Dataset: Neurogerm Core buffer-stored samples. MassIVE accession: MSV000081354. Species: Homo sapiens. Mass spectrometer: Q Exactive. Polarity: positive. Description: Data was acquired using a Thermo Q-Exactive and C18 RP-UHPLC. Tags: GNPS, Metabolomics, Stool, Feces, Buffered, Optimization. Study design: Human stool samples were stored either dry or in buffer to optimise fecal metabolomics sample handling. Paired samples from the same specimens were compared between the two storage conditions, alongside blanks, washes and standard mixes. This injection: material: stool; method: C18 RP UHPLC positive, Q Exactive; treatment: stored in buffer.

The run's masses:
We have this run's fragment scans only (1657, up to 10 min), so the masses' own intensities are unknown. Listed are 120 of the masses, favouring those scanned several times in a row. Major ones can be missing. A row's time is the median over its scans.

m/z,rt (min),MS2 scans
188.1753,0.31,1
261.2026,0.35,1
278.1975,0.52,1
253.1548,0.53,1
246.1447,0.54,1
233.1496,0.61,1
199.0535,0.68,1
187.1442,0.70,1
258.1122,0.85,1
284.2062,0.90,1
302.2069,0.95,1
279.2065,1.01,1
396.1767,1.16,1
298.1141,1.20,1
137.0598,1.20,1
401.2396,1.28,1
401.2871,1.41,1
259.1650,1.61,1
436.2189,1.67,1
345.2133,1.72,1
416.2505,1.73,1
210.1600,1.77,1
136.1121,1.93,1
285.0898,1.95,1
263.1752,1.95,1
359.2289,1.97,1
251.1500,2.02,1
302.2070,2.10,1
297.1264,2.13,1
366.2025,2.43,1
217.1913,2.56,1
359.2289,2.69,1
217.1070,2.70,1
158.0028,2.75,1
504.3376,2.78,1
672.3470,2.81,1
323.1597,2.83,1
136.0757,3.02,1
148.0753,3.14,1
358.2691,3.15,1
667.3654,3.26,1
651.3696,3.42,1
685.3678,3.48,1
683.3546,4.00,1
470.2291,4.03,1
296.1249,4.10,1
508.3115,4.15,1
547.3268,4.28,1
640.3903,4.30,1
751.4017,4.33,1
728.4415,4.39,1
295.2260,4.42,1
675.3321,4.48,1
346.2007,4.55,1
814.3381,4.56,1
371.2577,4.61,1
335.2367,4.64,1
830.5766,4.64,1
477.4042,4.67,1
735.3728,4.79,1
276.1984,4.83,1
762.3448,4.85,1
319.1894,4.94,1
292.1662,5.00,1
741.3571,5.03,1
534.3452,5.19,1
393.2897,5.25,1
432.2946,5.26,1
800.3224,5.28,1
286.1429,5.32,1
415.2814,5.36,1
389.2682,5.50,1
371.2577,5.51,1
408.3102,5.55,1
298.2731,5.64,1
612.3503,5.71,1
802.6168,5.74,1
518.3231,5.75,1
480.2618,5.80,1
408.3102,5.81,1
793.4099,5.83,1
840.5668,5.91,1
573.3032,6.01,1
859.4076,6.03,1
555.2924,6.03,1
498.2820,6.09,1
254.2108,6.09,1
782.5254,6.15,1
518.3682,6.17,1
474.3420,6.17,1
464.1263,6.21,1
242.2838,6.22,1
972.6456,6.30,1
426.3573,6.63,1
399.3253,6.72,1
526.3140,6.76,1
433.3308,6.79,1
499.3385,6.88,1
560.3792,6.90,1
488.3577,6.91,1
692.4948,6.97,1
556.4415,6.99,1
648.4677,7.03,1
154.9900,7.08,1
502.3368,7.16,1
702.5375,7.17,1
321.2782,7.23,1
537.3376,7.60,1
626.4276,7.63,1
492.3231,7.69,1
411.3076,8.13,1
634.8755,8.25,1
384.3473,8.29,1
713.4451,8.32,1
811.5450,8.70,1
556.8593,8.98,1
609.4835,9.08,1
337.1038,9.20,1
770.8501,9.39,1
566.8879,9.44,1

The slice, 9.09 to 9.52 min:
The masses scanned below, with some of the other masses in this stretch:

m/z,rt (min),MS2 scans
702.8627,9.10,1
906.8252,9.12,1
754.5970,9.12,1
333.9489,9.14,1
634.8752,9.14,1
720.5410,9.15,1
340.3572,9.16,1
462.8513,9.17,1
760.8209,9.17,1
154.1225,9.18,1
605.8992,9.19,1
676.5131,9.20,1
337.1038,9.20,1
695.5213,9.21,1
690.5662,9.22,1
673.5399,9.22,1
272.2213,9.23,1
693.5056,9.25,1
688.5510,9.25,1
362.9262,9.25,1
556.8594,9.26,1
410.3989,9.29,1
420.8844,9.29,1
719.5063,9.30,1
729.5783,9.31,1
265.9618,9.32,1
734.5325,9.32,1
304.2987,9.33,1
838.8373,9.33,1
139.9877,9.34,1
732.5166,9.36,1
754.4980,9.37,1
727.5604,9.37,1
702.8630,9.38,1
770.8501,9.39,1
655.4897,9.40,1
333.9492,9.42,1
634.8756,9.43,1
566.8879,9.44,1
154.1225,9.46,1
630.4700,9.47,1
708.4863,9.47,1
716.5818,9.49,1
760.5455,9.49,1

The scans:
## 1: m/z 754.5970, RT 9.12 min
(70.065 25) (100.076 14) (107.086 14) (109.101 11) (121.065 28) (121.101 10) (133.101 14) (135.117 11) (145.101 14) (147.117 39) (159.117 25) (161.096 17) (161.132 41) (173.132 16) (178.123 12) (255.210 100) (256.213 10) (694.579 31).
Formula candidates: C47H80NO6+ 0.80. If C47H80NO6+: peaks explained: 694.579 C45H76NO4+, 255.210 C19H27+, 178.123 C11H16NO+, 173.132 C13H17+, 161.132 C12H17+, 161.096 C11H13O+, 159.117 C12H15+, 147.117 C11H15+, 145.101 C11H13+, 135.117 C10H15+, 133.101 C10H13+, 121.101 C9H13+, 121.065 C8H9O+, 109.101 C8H13+, 107.086 C8H11+. Neutral losses: C2H4O2 to 694.579.

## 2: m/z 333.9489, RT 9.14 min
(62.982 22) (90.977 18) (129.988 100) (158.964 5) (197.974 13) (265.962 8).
Likely inorganic or metal-containing ion. (p = 0.80)

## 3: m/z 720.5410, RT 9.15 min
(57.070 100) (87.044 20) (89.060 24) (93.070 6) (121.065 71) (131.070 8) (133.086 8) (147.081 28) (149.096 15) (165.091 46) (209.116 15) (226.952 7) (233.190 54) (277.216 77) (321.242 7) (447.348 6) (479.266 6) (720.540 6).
Best ion formula, uncertain: C42H74NO8+. (p = 0.55).
Assigned peaks: 57.070 C4H9+; 87.044 C4H7O2+; 93.070 C7H9+; 121.065 C8H9O+; 131.070 C6H11O3+; 147.081 C10H11O+; 149.096 C10H13O+; 165.091 C10H13O2+; 209.116 C12H17O3+; 233.190 C16H25O+; 277.216 C18H29O2+; 321.242 C20H33O3+; 447.348 C28H47O4+; 479.266 C26H39O8+; 720.540 precursor

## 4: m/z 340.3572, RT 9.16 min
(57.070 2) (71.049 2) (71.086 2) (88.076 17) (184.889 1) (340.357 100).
C22H46NO+; most likely C22H45NO as [M+H]+. No structure assigned. (p = 0.99).
Possible structures for C22H45NO [M+H]+ (probability): N-octadecylbutanamide, CCCCCCCCCCCCCCCCCCNC(=O)CCC 0.47; 2-methyl-N-octadecylpropanamide, CCCCCCCCCCCCCCCCCCNC(=O)C(C)C 0.04; something else 0.49
Assigned peaks: 57.070 C4H9+; 71.049 C4H7O+; 71.086 C5H11+; 88.076 C4H10NO+; 340.357 precursor

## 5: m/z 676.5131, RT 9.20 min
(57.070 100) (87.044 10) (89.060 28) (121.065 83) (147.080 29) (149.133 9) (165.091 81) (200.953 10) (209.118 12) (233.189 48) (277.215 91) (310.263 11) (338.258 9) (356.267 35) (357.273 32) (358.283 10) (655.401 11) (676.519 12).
Best ion formula, uncertain: C40H70NO7+. (p = 0.80).
Assigned peaks: 57.070 C4H9+; 87.044 C4H7O2+; 121.065 C8H9O+; 147.080 C10H11O+; 149.133 C11H17+; 165.091 C10H13O2+; 209.118 C12H17O3+; 233.189 C16H25O+; 277.215 C18H29O2+; 676.519 precursor

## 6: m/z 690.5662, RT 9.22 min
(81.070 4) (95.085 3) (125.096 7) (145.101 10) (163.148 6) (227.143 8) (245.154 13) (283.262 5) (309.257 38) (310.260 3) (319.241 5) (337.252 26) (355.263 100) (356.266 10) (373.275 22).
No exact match. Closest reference: *OC1CCC2(C)C(CCC3C2CC(=O)C2(C)C(C(C)CCC(=O)O)CCC32)C1 with * = one 18:1 acyl chain ([M+NH4]+ 672.5562), shifted by +18.0106 (+H2O). That gives C42H76NO6+. The link is tentative.
Assigned peaks: 81.070 C6H9+; 95.085 C7H11+; 125.096 C8H13O+; 145.101 C11H13+; 163.148 C12H19+; 227.143 C16H19O+; 245.154 C16H21O2+; 309.257 C23H33+; 319.241 C24H31+; 337.252 C24H33O+; 355.263 C24H35O2+; 373.275 C24H37O3+

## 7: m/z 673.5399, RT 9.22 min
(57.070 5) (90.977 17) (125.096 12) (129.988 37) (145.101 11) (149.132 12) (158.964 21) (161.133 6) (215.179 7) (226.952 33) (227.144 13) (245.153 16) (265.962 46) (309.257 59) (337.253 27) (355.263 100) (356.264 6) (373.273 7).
C42H73O6+; most likely C42H72O6 as [M+H]+. No structure assigned. (p = 0.78). Class: Steroids and steroid derivatives.
Assigned peaks: 57.070 C4H9+; 125.096 C8H13O+; 145.101 C11H13+; 149.132 C11H17+; 161.133 C12H17+; 215.179 C16H23+; 227.144 C16H19O+; 245.153 C16H21O2+; 309.257 C23H33+; 337.253 C24H33O+; 355.263 C24H35O2+; 373.273 C24H37O3+

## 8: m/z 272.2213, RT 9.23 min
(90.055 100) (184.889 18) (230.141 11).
C15H30NO3+; most likely C15H29NO3 as [M+H]+. No structure assigned. (p = 0.99). Class: Carboxylic acids and derivatives.
Possible structures for C15H29NO3 [M+H]+ (probability): 2-(dodecanoylamino)propanoic acid, CCCCCCCCCCCC(=O)NC(C)C(=O)O 0.07; N-Dodecanoyl-N-methylglycine, CCCCCCCCCCCC(=O)N(C)CC(=O)O 0.06; something else 0.87
Assigned peaks: 90.055 C3H8NO2+ loss of C12H22O

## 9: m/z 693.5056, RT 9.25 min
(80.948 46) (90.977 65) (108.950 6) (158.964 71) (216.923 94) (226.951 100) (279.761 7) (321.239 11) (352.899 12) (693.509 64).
Likely inorganic or metal-containing ion. (p = 0.80)

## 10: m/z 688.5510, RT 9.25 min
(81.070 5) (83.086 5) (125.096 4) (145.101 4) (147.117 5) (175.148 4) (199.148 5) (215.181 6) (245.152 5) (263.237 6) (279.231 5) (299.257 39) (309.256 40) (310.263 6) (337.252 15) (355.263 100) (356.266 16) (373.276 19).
By mass alone: 147.117 C11H15+, 83.086 C6H11+, 81.070 C6H9+.

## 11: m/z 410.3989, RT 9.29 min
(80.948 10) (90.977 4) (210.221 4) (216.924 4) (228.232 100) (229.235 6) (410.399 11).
Composition C26H52NO2+; not identified further. (p = 0.97). Class: Fatty Acyls.
Assigned peaks: 228.232 C14H30NO+ loss of C12H22O; 410.399 precursor

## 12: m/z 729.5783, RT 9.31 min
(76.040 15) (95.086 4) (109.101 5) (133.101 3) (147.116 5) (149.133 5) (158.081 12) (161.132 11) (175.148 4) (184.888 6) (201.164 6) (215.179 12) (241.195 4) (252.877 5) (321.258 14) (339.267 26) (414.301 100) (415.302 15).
C44H77N2O6+; most likely C44H73NO6 as [M+NH4]+. No structure assigned. (p = 0.75). Class: Steroids and steroid derivatives.
Possible structures for C44H73NO6 [M+NH4]+ (probability): CCCCCC=CCC=CCCCCCCCC(=O)OC1CCC2(C)C(CCC3C2CC(O)C2(C)C(C(C)CCC(=O)NCC(=O)O)CCC32)C1 0.28; CCCCCC=CCC=CCCCCCCCC(=O)OC1CCC2(C)C(C1)CC(O)C1C2CCC2(C)C(C(C)CCC(=O)NCC(=O)O)CCC12 (in silico) 0.11; something else 0.61
Assigned peaks: 76.040 C2H6NO2+; 109.101 C8H13+; 147.116 C11H15+; 149.133 C11H17+; 158.081 C7H12NO3+; 161.132 C12H17+; 201.164 C15H21+; 215.179 C16H23+; 321.258 C24H33+; 414.301 C26H40NO3+

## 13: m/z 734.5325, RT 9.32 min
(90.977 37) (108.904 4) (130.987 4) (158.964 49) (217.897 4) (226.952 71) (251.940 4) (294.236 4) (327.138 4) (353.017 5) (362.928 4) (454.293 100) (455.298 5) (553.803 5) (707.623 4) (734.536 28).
Elutes with scan 12, and the two masses fit one molecule, C44H73NO6, as [M+NH4]+ there and [M+Na]+ here. So this ion is probably C44H73NNaO6+.

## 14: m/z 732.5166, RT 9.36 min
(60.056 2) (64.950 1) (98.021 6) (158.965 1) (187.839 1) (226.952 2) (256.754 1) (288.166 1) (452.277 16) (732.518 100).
Best ion formula, uncertain: C44H71NNaO6+. (p = 0.71).
Assigned peaks: 98.021 C2H5NNaO2+; 732.518 precursor

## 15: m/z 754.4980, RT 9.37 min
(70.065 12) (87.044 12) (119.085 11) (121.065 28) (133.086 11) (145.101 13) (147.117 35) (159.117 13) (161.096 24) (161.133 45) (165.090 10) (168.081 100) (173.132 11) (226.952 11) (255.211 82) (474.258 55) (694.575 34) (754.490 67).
By mass alone: 173.132 C13H17+, 161.133 C12H17+, 159.117 C12H15+, 147.117 C11H15+, 145.101 C11H13+, 133.086 C6H13O3+, 119.085 C9H11+, 87.044 C4H7O2+, 70.065 C4H8N+.

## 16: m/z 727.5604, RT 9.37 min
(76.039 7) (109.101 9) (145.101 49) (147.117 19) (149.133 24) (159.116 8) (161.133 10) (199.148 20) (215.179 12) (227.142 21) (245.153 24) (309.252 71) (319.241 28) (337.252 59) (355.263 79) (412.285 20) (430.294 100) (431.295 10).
C44H75N2O6+; most likely C44H71NO6 as [M+NH4]+. No structure assigned. (p = 0.91).
Assigned peaks: 76.039 C2H6NO2+; 109.101 C8H13+; 145.101 C11H13+; 147.117 C11H15+; 149.133 C11H17+; 159.116 C12H15+; 161.133 C12H17+; 199.148 C15H19+; 215.179 C16H23+; 227.142 C16H19O+; 245.153 C16H21O2+; 319.241 C24H31+; 337.252 C24H33O+; 355.263 C24H35O2+; 412.285 C26H38NO3+; 430.294 C26H40NO4+

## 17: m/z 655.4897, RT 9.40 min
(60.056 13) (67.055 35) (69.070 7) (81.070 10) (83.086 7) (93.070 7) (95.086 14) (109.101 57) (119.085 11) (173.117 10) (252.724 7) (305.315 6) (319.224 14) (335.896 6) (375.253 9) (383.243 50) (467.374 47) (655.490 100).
Best ion formula, uncertain: C39H68NaO6+.
Assigned peaks: 67.055 C5H7+; 69.070 C5H9+; 81.070 C6H9+; 83.086 C6H11+; 93.070 C7H9+; 95.086 C7H11+; 109.101 C8H13+; 119.085 C9H11+; 173.117 C9H17O3+; 319.224 C18H32NaO3+; 375.253 C23H35O4+; 383.243 C21H35O6+; 467.374 C28H51O5+ loss of C11H17NaO; 655.490 precursor

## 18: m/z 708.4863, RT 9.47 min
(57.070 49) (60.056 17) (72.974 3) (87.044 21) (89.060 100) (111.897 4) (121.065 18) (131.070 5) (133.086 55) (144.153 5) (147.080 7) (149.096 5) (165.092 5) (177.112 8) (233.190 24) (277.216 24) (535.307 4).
[M+NH4]+ of C36H66O12, probably Octoxynol-11, CC(C)(C)CC(C)(C)c1ccc(OCCOCCOCCOCCOCCOCCOCCOCCOCCOCCOCCO)cc1. (p = 0.75). Class: Benzene and substituted derivatives.
Possible structures for C36H66O12 [M+NH4]+ (probability): Octoxynol-11, CC(C)(C)CC(C)(C)c1ccc(OCCOCCOCCOCCOCCOCCOCCOCCOCCOCCOCCO)cc1 0.75; CCCCCCCCc1ccc(OCCOCCOCCOCCOCCOCCOCCOCCOCCOCCOCCO)cc1 0.03; something else 0.22
Assigned peaks: 57.070 C4H9+ (*C(C)(C)C); 87.044 C4H7O2+; 89.060 C4H9O2+ (*CCOCCO); 121.065 C8H9O+; 131.070 C6H11O3+; 133.086 C6H13O3+ (*CCOCCOCCO); 147.080 C10H11O+; 149.096 C10H13O+; 165.092 C10H13O2+; 177.112 C8H17O4+ (*CCOCCOCCOCCO); 233.190 C16H25O+ (*CCOc1ccc(C(C)(C)CC(C)(C)C)cc1); 277.216 C18H29O2+ (*CCOCCOc1ccc(C(C)(C)CC(C)(C)C)cc1)

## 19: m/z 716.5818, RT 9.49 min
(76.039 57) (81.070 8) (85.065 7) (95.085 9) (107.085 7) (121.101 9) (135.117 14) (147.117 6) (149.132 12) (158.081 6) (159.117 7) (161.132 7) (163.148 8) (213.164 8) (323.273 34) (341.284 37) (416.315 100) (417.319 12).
C44H78NO6+; most likely C44H77NO6 as [M+H]+. No structure assigned. (p = 0.85). Class: Steroids and steroid derivatives.
Possible structures for C44H77NO6 [M+H]+ (probability): CCCCCCC(O)CCCCCCCCCCC(=O)OC1CCC2(C)C(CCC3C2CCC2(C)C(C(C)CCC(=O)NCC(=O)O)CCC32)C1 (in silico) 0.17; something else 0.83
Assigned peaks: 76.039 C2H6NO2+; 81.070 C6H9+; 85.065 C5H9O+; 95.085 C7H11+; 107.085 C8H11+; 121.101 C9H13+; 135.117 C10H15+; 147.117 C11H15+; 149.132 C11H17+; 158.081 C7H12NO3+; 159.117 C12H15+; 161.132 C12H17+; 163.148 C12H19+; 213.164 C16H21+; 323.273 C24H35+; 341.284 C24H37O+; 416.315 C26H42NO3+

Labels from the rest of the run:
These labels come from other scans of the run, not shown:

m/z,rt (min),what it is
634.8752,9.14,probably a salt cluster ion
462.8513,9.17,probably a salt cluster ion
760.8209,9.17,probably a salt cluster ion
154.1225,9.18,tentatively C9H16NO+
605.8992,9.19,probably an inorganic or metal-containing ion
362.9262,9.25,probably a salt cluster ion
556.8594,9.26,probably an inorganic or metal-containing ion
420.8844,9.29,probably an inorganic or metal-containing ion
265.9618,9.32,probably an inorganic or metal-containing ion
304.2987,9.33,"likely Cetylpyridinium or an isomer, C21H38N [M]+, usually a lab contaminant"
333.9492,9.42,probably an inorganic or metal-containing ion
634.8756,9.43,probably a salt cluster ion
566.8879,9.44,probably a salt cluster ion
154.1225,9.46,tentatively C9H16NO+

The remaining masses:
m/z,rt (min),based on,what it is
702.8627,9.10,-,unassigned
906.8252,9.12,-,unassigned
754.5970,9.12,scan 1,unassigned
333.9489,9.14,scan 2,probably an inorganic or metal-containing ion
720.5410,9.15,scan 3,tentatively C42H74NO8+
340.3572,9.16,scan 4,probably C22H45NO [M+H]+
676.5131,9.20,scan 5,tentatively C40H70NO7+
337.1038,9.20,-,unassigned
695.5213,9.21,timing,probably [M+Na]+ of the molecule that gives 673.5399 (C42H72O6)
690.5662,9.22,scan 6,C42H76NO6+
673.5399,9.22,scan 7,probably C42H72O6 [M+H]+
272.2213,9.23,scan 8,probably C15H29NO3 [M+H]+
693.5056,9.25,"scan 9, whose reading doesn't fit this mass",unassigned
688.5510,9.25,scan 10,unassigned
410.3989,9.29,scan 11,C26H52NO2+
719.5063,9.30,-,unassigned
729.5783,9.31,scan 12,probably C44H73NO6 [M+NH4]+
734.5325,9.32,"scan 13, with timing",probably [M+Na]+ of the molecule that gives 729.5783 (C44H73NO6)
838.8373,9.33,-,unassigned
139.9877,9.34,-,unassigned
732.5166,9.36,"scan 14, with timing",probably [M+Na]+ of the molecule that gives 727.5604 (C44H71NO6)
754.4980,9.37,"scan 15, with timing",probably [M+2Na-H]+ of the molecule that gives 727.5604 (C44H71NO6)
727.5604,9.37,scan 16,probably C44H71NO6 [M+NH4]+
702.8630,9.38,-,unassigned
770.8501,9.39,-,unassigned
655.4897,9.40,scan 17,tentatively C39H68NaO6+
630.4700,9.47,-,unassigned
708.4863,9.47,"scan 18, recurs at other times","likely Octoxynol-11, C36H66O12 [M+NH4]+, usually a lab contaminant (perhaps background, or a peak's tail)"
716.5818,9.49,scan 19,probably C44H77NO6 [M+H]+
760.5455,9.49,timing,probably [M+2Na-H]+ of the molecule that gives 716.5818 (C44H77NO6)

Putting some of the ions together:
- At 9.22 min, 2 masses probably come from one molecule, C42H72O6: 673.5399 [M+H]+ and 695.5213 [M+Na]+.
- At 9.31 min, 2 masses probably come from one molecule, C44H73NO6: 729.5783 [M+NH4]+ and 734.5325 [M+Na]+.
- At 9.37 min, 3 masses probably come from one molecule, C44H71NO6: 727.5604 [M+NH4]+, 732.5166 [M+Na]+ and 754.4980 [M+2Na-H]+.
- At 9.49 min, 2 masses probably come from one molecule, C44H77NO6: 716.5818 [M+H]+ and 760.5455 [M+2Na-H]+.